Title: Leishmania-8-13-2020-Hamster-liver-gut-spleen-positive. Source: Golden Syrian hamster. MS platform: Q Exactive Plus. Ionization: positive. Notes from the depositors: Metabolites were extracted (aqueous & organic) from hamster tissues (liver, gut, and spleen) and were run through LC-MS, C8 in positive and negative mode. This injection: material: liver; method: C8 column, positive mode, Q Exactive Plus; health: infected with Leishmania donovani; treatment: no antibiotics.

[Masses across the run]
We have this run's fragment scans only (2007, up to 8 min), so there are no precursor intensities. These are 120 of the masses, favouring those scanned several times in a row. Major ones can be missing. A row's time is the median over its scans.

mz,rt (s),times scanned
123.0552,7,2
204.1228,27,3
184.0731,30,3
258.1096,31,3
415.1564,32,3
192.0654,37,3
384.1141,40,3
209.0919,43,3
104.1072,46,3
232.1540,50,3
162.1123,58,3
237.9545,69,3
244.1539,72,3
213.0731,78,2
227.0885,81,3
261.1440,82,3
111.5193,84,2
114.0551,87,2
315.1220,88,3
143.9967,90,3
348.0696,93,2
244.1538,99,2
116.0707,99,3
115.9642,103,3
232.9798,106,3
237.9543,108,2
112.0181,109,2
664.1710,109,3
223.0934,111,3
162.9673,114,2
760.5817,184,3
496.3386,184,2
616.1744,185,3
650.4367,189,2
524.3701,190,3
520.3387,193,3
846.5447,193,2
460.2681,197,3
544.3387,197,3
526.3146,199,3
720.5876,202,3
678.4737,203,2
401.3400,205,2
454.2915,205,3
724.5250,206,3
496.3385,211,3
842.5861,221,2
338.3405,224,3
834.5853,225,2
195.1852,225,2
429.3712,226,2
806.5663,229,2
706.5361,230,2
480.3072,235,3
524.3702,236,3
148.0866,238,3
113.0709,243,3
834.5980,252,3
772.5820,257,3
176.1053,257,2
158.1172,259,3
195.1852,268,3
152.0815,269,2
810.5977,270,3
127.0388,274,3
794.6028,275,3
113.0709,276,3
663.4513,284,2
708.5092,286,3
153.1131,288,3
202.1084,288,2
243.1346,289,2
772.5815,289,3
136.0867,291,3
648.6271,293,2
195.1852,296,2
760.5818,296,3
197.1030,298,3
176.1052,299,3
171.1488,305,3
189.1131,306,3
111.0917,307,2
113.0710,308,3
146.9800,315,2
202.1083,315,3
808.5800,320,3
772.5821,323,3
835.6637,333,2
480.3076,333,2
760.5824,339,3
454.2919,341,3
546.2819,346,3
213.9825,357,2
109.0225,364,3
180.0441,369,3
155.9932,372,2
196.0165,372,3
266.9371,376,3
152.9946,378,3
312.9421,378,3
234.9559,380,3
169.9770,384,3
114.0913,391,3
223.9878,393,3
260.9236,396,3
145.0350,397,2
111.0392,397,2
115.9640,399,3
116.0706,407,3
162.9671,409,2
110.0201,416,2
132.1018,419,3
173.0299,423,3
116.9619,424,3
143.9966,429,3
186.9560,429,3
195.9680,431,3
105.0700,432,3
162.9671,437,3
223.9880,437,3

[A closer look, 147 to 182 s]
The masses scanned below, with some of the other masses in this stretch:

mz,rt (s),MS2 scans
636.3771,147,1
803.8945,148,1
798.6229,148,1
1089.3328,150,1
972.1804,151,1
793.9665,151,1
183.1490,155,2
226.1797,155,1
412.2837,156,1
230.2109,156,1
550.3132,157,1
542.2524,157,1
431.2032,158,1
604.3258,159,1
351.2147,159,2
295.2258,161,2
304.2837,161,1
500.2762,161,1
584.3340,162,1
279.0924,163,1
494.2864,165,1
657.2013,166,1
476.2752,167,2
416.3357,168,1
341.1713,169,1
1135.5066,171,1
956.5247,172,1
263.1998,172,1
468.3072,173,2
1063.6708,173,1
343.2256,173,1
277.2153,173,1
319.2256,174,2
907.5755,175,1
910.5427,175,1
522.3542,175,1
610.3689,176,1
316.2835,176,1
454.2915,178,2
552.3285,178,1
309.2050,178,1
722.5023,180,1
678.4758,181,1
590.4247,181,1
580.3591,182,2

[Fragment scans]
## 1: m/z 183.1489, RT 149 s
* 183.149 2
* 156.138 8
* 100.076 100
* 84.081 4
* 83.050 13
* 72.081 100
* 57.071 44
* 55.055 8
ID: The ion is C10H19N2O+. Confidence 1.00.
Peak assignments: 55.055 C4H7+; 57.071 C4H9+; 72.081 C4H10N+; 83.050 C5H7O+; 100.076 C5H10NO+ (C5H9N lost); 156.138 C9H18NO+ (HCN lost); 183.149 precursor

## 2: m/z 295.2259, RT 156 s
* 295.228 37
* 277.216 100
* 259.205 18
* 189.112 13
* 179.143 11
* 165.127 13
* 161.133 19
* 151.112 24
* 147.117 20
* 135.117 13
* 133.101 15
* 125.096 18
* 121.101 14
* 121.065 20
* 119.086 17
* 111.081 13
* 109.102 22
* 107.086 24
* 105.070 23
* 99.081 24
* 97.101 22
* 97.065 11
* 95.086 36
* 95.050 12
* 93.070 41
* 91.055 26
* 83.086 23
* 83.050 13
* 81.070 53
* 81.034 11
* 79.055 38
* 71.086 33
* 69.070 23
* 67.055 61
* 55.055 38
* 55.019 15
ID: The ion is C18H31O3+. Confidence 1.00.
Peak assignments: 55.019 C3H3O+; 55.055 C4H7+; 67.055 C5H7+; 69.070 C5H9+; 71.086 C5H11+; 79.055 C6H7+; 81.034 C5H5O+; 81.070 C6H9+; 83.050 C5H7O+; 83.086 C6H11+; 91.055 C7H7+; 93.070 C7H9+; 95.050 C6H7O+; 95.086 C7H11+; 97.065 C6H9O+; 97.101 C7H13+; 99.081 C6H11O+; 105.070 C8H9+; 107.086 C8H11+; 109.102 C8H13+; 111.081 C7H11O+; 119.086 C9H11+; 121.065 C8H9O+; 121.101 C9H13+; 125.096 C8H13O+; 133.101 C10H13+; 135.117 C10H15+; 147.117 C11H15+; 151.112 C10H15O+; 161.133 C12H17+; 165.127 C11H17O+; 179.143 C12H19O+; 277.216 C18H29O2+ (H2O lost); 295.228 precursor

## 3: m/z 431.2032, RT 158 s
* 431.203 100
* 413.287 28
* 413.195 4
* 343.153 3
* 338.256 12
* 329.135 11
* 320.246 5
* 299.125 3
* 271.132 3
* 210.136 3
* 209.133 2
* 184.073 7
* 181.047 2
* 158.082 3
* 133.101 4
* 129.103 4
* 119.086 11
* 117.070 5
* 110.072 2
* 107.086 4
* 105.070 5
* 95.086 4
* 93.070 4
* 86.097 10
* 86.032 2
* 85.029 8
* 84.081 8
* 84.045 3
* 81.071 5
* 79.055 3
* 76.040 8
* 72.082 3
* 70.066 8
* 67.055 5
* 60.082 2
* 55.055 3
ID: Neutral losses: H2O to 413.195. Fragments with one fitting formula: 158.082 C7H12NO3+, 133.101 C10H13+, 129.103 C6H13N2O+, 119.086 C9H11+, 117.070 C9H9+, 110.072 C5H8N3+, 107.086 C8H11+, 105.070 C8H9+, 95.086 C7H11+, 93.070 C7H9+, 86.097 C5H12N+, 85.029 C4H5O2+, 84.081 C5H10N+, 84.045 C4H6NO+, 81.071 C6H9+, 79.055 C6H7+, 76.040 C2H6NO2+, 72.082 C4H10N+, 70.066 C4H8N+, 67.055 C5H7+, 60.082 C3H10N+, 55.055 C4H7+. Possible markers: 85.029 (the acylcarnitine marker), 84.081 (lysine or pipecolate immonium), 70.066 (proline immonium).

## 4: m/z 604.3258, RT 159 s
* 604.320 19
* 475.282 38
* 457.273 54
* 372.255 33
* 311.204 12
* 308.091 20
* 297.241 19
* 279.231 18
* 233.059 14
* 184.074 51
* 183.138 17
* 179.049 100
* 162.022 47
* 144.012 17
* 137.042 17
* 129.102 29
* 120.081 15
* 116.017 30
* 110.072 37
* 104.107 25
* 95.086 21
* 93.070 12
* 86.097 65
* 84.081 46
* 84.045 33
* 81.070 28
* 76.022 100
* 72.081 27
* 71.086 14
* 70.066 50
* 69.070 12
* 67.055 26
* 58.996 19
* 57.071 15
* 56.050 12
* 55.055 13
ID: Fragments with one fitting formula: 120.081 C8H10N+, 110.072 C5H8N3+, 104.107 C5H14NO+, 95.086 C7H11+, 93.070 C7H9+, 86.097 C5H12N+, 84.081 C5H10N+, 84.045 C4H6NO+, 81.070 C6H9+, 72.081 C4H10N+, 71.086 C5H11+, 70.066 C4H8N+, 69.070 C5H9+, 67.055 C5H7+, 57.071 C4H9+, 56.050 C3H6N+, 55.055 C4H7+. Possible markers: 110.072 (histidine immonium), 104.107 (choline), 84.081 (lysine or pipecolate immonium).

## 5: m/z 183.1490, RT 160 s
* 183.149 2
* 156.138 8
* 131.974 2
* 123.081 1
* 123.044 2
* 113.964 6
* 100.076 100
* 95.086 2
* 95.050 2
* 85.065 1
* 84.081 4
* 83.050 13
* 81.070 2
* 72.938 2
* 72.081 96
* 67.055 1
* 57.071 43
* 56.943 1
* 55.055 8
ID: The ion is C10H19N2O+. Confidence 1.00.
Peak assignments: 55.055 C4H7+; 57.071 C4H9+; 72.081 C4H10N+; 83.050 C5H7O+; 100.076 C5H10NO+ (C5H9N lost); 156.138 C9H18NO+ (HCN lost); 183.149 precursor

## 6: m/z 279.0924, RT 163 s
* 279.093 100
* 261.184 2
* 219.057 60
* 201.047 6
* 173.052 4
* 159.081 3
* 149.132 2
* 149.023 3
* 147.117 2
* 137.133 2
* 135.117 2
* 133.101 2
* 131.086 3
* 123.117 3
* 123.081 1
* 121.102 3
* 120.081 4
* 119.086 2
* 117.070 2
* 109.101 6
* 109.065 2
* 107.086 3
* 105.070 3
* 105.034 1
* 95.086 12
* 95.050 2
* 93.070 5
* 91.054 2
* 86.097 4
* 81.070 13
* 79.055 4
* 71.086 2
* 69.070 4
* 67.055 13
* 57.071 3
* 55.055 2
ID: The ion is C18H16OP+.

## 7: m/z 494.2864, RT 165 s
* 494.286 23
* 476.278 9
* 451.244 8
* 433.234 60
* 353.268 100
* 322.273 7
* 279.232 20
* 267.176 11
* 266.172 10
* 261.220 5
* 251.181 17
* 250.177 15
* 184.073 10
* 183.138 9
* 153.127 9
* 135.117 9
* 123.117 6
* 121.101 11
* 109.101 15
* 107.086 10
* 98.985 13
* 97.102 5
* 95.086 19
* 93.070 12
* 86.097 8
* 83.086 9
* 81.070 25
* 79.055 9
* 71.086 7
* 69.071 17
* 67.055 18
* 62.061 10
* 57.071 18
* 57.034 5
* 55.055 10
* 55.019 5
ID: Best ion formula, uncertain: C23H45NO8P+. Confidence 0.89. Class: Glycerophospholipids.
Peak assignments: 55.019 C3H3O+; 55.055 C4H7+; 57.034 C3H5O+; 57.071 C4H9+; 62.061 C2H8NO+; 67.055 C5H7+; 69.071 C5H9+; 71.086 C5H11+; 79.055 C6H7+; 81.070 C6H9+; 83.086 C6H11+; 86.097 C5H12N+; 93.070 C7H9+; 95.086 C7H11+; 97.102 C7H13+; 98.985 H4O4P+; 107.086 C8H11+; 109.101 C8H13+; 121.101 C9H13+; 123.117 C9H15+; 135.117 C10H15+; 153.127 C10H17O+; 183.138 C11H19O2+; 184.073 C5H15NO4P+; 251.181 C19H23+; 267.176 C19H23O+; 279.232 C18H31O2+; 353.268 C21H37O4+; 433.234 C21H38O7P+ (C2H7NO lost); 476.278 C23H43NO7P+ (H2O lost); 494.286 precursor

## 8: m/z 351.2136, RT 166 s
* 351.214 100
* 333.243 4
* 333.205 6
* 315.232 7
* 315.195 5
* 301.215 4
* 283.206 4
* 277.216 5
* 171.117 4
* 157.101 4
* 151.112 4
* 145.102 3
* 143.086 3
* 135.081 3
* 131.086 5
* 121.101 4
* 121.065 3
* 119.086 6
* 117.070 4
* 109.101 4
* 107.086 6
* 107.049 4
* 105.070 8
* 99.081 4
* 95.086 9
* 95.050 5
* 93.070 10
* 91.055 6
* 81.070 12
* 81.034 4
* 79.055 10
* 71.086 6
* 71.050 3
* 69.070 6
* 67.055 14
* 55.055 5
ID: Neutral losses: H2O to 333.205, C2H2O3 to 277.216. Fragments with one fitting formula: 171.117 C13H15+, 157.101 C12H13+, 151.112 C10H15O+, 145.102 C11H13+, 143.086 C11H11+, 135.081 C9H11O+, 131.086 C10H11+, 121.101 C9H13+, 121.065 C8H9O+, 119.086 C9H11+, 117.070 C9H9+, 109.101 C8H13+, 107.086 C8H11+, 107.049 C7H7O+, 105.070 C8H9+, 99.081 C6H11O+, 95.086 C7H11+, 95.050 C6H7O+, 93.070 C7H9+, 91.055 C7H7+, 81.070 C6H9+, 81.034 C5H5O+, 79.055 C6H7+, 71.086 C5H11+, 71.050 C4H7O+, 69.070 C5H9+, 67.055 C5H7+, 55.055 C4H7+. Possible markers: 91.055 (benzyl or tropylium).

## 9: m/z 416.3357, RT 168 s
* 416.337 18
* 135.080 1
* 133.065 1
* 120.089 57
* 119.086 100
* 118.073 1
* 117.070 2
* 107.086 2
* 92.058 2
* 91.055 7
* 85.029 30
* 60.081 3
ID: The ion is C23H46NO5+. Confidence 0.96. Class: Fatty Acyls. A better scan would help confirm this.
Peak assignments: 85.029 C4H5O2+; 91.055 C7H7+; 119.086 C9H11+; 416.337 precursor

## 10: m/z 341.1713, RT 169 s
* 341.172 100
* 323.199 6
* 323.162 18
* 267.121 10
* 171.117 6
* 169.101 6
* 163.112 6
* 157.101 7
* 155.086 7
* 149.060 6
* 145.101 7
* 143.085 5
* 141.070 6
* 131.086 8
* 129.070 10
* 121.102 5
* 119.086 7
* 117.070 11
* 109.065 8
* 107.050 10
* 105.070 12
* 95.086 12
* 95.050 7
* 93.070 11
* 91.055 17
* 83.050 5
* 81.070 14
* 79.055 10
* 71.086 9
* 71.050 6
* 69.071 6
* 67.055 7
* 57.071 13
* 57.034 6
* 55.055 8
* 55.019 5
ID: Neutral losses: H2O to 323.162. Fragments with one fitting formula: 171.117 C13H15+, 169.101 C13H13+, 163.112 C11H15O+, 157.101 C12H13+, 155.086 C12H11+, 145.101 C11H13+, 143.085 C11H11+, 141.070 C11H9+, 131.086 C10H11+, 129.070 C10H9+, 121.102 C9H13+, 119.086 C9H11+, 117.070 C9H9+, 109.065 C7H9O+, 107.050 C7H7O+, 105.070 C8H9+, 95.086 C7H11+, 95.050 C6H7O+, 93.070 C7H9+, 91.055 C7H7+, 83.050 C5H7O+, 81.070 C6H9+, 79.055 C6H7+, 71.086 C5H11+, 71.050 C4H7O+, 69.071 C5H9+, 67.055 C5H7+, 57.071 C4H9+, 57.034 C3H5O+, 55.055 C4H7+, 55.019 C3H3O+. Possible markers: 91.055 (benzyl or tropylium).

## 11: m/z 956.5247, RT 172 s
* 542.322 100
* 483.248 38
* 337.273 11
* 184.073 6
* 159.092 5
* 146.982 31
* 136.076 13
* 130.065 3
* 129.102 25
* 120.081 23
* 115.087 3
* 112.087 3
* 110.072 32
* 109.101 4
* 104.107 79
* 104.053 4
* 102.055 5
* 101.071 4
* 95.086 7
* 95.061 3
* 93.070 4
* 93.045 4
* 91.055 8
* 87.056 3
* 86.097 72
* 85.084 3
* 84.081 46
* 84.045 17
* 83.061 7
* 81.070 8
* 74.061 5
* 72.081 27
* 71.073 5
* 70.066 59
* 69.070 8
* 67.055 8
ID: Fragments with one fitting formula: 159.092 C10H11N2+, 120.081 C8H10N+, 110.072 C5H8N3+, 104.107 C5H14NO+, 95.086 C7H11+, 91.055 C7H7+, 86.097 C5H12N+, 84.081 C5H10N+, 84.045 C4H6NO+, 83.061 C4H7N2+, 81.070 C6H9+, 74.061 C3H8NO+, 72.081 C4H10N+, 70.066 C4H8N+, 69.070 C5H9+, 67.055 C5H7+. Possible markers: 120.081 (phenylalanine immonium), 110.072 (histidine immonium), 104.107 (choline).

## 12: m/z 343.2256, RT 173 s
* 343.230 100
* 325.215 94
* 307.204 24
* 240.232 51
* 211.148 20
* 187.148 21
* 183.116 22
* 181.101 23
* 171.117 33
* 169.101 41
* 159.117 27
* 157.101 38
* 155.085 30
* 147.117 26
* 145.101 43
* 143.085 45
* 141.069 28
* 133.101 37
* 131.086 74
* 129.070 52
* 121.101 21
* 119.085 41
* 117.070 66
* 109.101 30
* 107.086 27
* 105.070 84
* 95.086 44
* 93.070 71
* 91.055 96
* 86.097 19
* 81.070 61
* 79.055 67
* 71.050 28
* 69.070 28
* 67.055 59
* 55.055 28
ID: Fragments with one fitting formula: 171.117 C13H15+, 169.101 C13H13+, 159.117 C12H15+, 157.101 C12H13+, 155.085 C12H11+, 147.117 C11H15+, 145.101 C11H13+, 143.085 C11H11+, 133.101 C10H13+, 131.086 C10H11+, 129.070 C10H9+, 121.101 C9H13+, 119.085 C9H11+, 117.070 C9H9+, 109.101 C8H13+, 107.086 C8H11+, 105.070 C8H9+, 95.086 C7H11+, 93.070 C7H9+, 91.055 C7H7+, 86.097 C5H12N+, 81.070 C6H9+, 79.055 C6H7+, 71.050 C4H7O+, 69.070 C5H9+, 67.055 C5H7+, 55.055 C4H7+. Possible markers: 91.055 (benzyl or tropylium), 86.097 (leucine or isoleucine immonium).

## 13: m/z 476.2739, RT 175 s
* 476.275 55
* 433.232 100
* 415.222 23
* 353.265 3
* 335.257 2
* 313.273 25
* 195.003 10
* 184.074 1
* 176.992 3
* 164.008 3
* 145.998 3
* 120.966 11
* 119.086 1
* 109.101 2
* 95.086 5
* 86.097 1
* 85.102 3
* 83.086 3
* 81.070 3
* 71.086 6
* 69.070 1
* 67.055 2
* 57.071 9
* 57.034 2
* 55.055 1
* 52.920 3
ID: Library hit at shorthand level: LPE 16:0 | C21H44NO7P | [M+Na]+. Compound class: lysophosphatidylethanolamine.
Peak assignments: 57.034 C3H5O+; 57.071 C4H9+; 67.055 C5H7+; 69.070 C5H9+; 71.086 C5H11+; 81.070 C6H9+; 83.086 C6H11+; 85.102 C6H13+; 95.086 C7H11+; 109.101 C8H13+; 145.998 C2H6NNaO3P+; 164.008 C2H8NNaO4P+; 176.992 C3H7NaO5P+; 195.003 C3H9NaO6P+; 313.273 C19H37O3+; 415.222 C19H37NaO6P+ (C2H7NO lost); 433.232 C19H39NaO7P+ (C2H5N lost); 476.275 precursor

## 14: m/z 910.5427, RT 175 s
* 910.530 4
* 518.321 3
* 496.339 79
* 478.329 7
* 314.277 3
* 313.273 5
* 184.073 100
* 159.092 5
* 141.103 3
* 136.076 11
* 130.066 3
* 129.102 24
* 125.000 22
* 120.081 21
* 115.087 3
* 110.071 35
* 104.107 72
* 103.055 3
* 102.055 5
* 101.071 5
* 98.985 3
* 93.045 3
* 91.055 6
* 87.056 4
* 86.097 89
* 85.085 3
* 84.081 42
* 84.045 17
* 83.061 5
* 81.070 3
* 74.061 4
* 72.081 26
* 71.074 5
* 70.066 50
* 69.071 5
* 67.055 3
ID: Fragments with one fitting formula: 120.081 C8H10N+, 110.071 C5H8N3+, 104.107 C5H14NO+, 102.055 C4H8NO2+, 91.055 C7H7+, 86.097 C5H12N+, 84.081 C5H10N+, 84.045 C4H6NO+, 83.061 C4H7N2+, 72.081 C4H10N+, 70.066 C4H8N+. Possible markers: 120.081 (phenylalanine immonium), 110.071 (histidine immonium), 104.107 (choline).

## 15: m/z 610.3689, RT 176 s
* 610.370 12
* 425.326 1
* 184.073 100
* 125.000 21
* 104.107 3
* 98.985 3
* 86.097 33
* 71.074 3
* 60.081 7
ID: Tentatively the lipid PC 21:1;O2 (C29H56NO10P, [M+H]+). Confidence 0.97.
Peak assignments: 60.081 C3H10N+; 86.097 C5H12N+; 125.000 C2H6O4P+; 184.073 C5H15NO4P+; 610.370 precursor

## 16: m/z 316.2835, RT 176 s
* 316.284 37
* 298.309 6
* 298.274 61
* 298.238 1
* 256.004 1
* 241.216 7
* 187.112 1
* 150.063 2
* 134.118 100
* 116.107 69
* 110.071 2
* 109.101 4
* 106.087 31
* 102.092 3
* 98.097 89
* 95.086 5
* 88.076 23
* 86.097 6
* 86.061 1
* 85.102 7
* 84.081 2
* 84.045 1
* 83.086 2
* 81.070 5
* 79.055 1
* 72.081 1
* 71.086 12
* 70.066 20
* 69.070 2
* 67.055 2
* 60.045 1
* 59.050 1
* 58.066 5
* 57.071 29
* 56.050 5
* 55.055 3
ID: [M+H]+ of C18H37NO3; a weak lead is N,N-bis(2-hydroxypropyl)dodecanamide, CCCCCCCCCCCC(=O)N(CC(C)O)CC(C)O or something close to it. Confidence 0.62. Class: Fatty Acyls.
Peak assignments: 56.050 C3H6N+; 57.071 C4H9+; 58.066 C3H8N+; 70.066 C4H8N+; 71.086 C5H11+; 81.070 C6H9+; 85.102 C6H13+; 86.097 C5H12N+; 88.076 C4H10NO+; 95.086 C7H11+; 98.097 C6H12N+; 106.087 C4H12NO2+; 116.107 C6H14NO+; 134.118 C6H16NO2+; 241.216 C15H29O2+ (C3H9NO lost); 298.274 C18H36NO2+ (H2O lost); 316.284 precursor

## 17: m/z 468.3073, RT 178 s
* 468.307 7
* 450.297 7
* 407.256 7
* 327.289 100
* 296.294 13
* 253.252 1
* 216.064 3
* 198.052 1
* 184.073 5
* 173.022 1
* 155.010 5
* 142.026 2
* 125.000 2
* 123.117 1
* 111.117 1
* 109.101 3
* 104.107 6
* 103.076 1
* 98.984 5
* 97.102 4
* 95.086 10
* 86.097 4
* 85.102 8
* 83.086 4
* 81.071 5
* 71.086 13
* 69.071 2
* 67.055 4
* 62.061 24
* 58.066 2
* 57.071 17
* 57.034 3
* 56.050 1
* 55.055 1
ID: Fragments are those of a lysophosphatidylethanolamine. Mass fits LPE 17:0, C22H46NO7P, as [M+H]+.
Peak assignments: 57.071 C4H9+; 62.061 C2H8NO+; 71.086 C5H11+; 81.071 C6H9+; 83.086 C6H11+; 85.102 C6H13+; 95.086 C7H11+; 98.984 H4O4P+; 155.010 C3H8O5P+; 296.294 C19H38NO+; 327.289 C20H39O3+; 407.256 C20H40O6P+ (C2H7NO lost); 450.297 C22H45NO6P+ (H2O lost); 468.307 precursor

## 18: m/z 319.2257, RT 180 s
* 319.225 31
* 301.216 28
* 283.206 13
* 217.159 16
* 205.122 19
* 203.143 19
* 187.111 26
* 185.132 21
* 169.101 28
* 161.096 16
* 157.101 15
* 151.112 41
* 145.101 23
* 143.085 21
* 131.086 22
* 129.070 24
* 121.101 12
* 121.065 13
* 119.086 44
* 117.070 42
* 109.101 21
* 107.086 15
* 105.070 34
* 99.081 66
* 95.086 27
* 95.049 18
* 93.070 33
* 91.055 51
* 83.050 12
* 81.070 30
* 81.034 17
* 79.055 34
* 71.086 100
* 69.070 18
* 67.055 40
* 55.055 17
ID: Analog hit: 5-[2-(furan-3-yl)ethyl]-8-hydroxy-5,6,8a-trimethyl-3,4,4a,6,7,8-hexahydronaphthalene-1-carboxylic acid | CC1CC(O)C2(C)C(C(=O)O)=CCCC2C1(C)CCc1ccoc1 | [M+H-H2O]+ | delta +4.0313 | +H4. (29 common, 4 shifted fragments) Ion formula C20H31O3+. The formula is firmer than the structure.
Peak assignments: 55.055 C4H7+; 67.055 C5H7+; 69.070 C5H9+; 71.086 C5H11+; 79.055 C6H7+; 81.034 C5H5O+; 81.070 C6H9+; 83.050 C5H7O+; 91.055 C7H7+; 93.070 C7H9+; 95.049 C6H7O+; 95.086 C7H11+; 99.081 C6H11O+; 105.070 C8H9+; 107.086 C8H11+; 109.101 C8H13+; 117.070 C9H9+; 119.086 C9H11+; 121.065 C8H9O+; 121.101 C9H13+; 129.070 C10H9+; 131.086 C10H11+; 143.085 C11H11+; 145.101 C11H13+; 151.112 C10H15O+; 157.101 C12H13+; 161.096 C11H13O+; 169.101 C13H13+; 319.225 precursor

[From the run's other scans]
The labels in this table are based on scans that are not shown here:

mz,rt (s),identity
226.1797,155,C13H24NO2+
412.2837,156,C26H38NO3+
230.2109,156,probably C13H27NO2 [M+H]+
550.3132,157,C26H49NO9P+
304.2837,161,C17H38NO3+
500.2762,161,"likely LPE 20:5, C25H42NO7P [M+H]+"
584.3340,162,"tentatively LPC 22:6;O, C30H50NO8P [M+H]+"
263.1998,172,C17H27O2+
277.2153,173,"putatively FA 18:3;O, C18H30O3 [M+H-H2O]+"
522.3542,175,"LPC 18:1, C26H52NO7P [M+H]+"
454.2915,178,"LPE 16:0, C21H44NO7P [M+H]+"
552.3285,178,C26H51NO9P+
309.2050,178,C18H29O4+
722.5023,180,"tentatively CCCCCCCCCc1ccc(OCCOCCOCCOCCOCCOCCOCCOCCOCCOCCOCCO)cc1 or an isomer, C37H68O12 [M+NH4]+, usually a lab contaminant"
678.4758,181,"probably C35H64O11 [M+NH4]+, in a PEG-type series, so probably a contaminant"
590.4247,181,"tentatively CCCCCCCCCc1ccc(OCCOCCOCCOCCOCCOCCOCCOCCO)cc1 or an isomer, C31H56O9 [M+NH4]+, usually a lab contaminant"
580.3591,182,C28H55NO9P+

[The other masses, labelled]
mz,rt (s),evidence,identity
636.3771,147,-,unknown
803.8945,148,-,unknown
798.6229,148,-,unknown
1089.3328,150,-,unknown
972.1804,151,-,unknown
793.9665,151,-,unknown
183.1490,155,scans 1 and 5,C10H19N2O+
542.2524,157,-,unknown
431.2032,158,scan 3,unknown
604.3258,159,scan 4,unknown
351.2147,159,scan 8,unknown
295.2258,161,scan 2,C18H31O3+
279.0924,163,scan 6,probably C18H16OP+
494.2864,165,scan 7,tentatively C23H45NO8P+
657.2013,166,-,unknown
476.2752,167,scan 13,"putatively LPE 16:0, C21H44NO7P [M+Na]+"
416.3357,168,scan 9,probably C23H46NO5+
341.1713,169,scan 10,unknown
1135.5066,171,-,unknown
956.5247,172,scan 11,unknown
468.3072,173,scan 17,"LPE 17:0, C22H46NO7P [M+H]+"
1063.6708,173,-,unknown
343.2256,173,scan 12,unknown
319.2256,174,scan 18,C20H31O3+
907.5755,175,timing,probably [2M+H]+ of the molecule that gives 454.2915 (LPE 16:0)
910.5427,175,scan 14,unknown
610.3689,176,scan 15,"tentatively PC 21:1;O2, C29H56NO10P [M+H]+"
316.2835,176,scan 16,"tentatively N,N-bis(2-hydroxypropyl)dodecanamide or an isomer, C18H37NO3 [M+H]+, usually a lab contaminant"

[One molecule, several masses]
- At 178 s, 2 masses probably come from one molecule, LPE 16:0 (C21H44NO7P): 454.2915 [M+H]+ and 907.5755 [2M+H]+.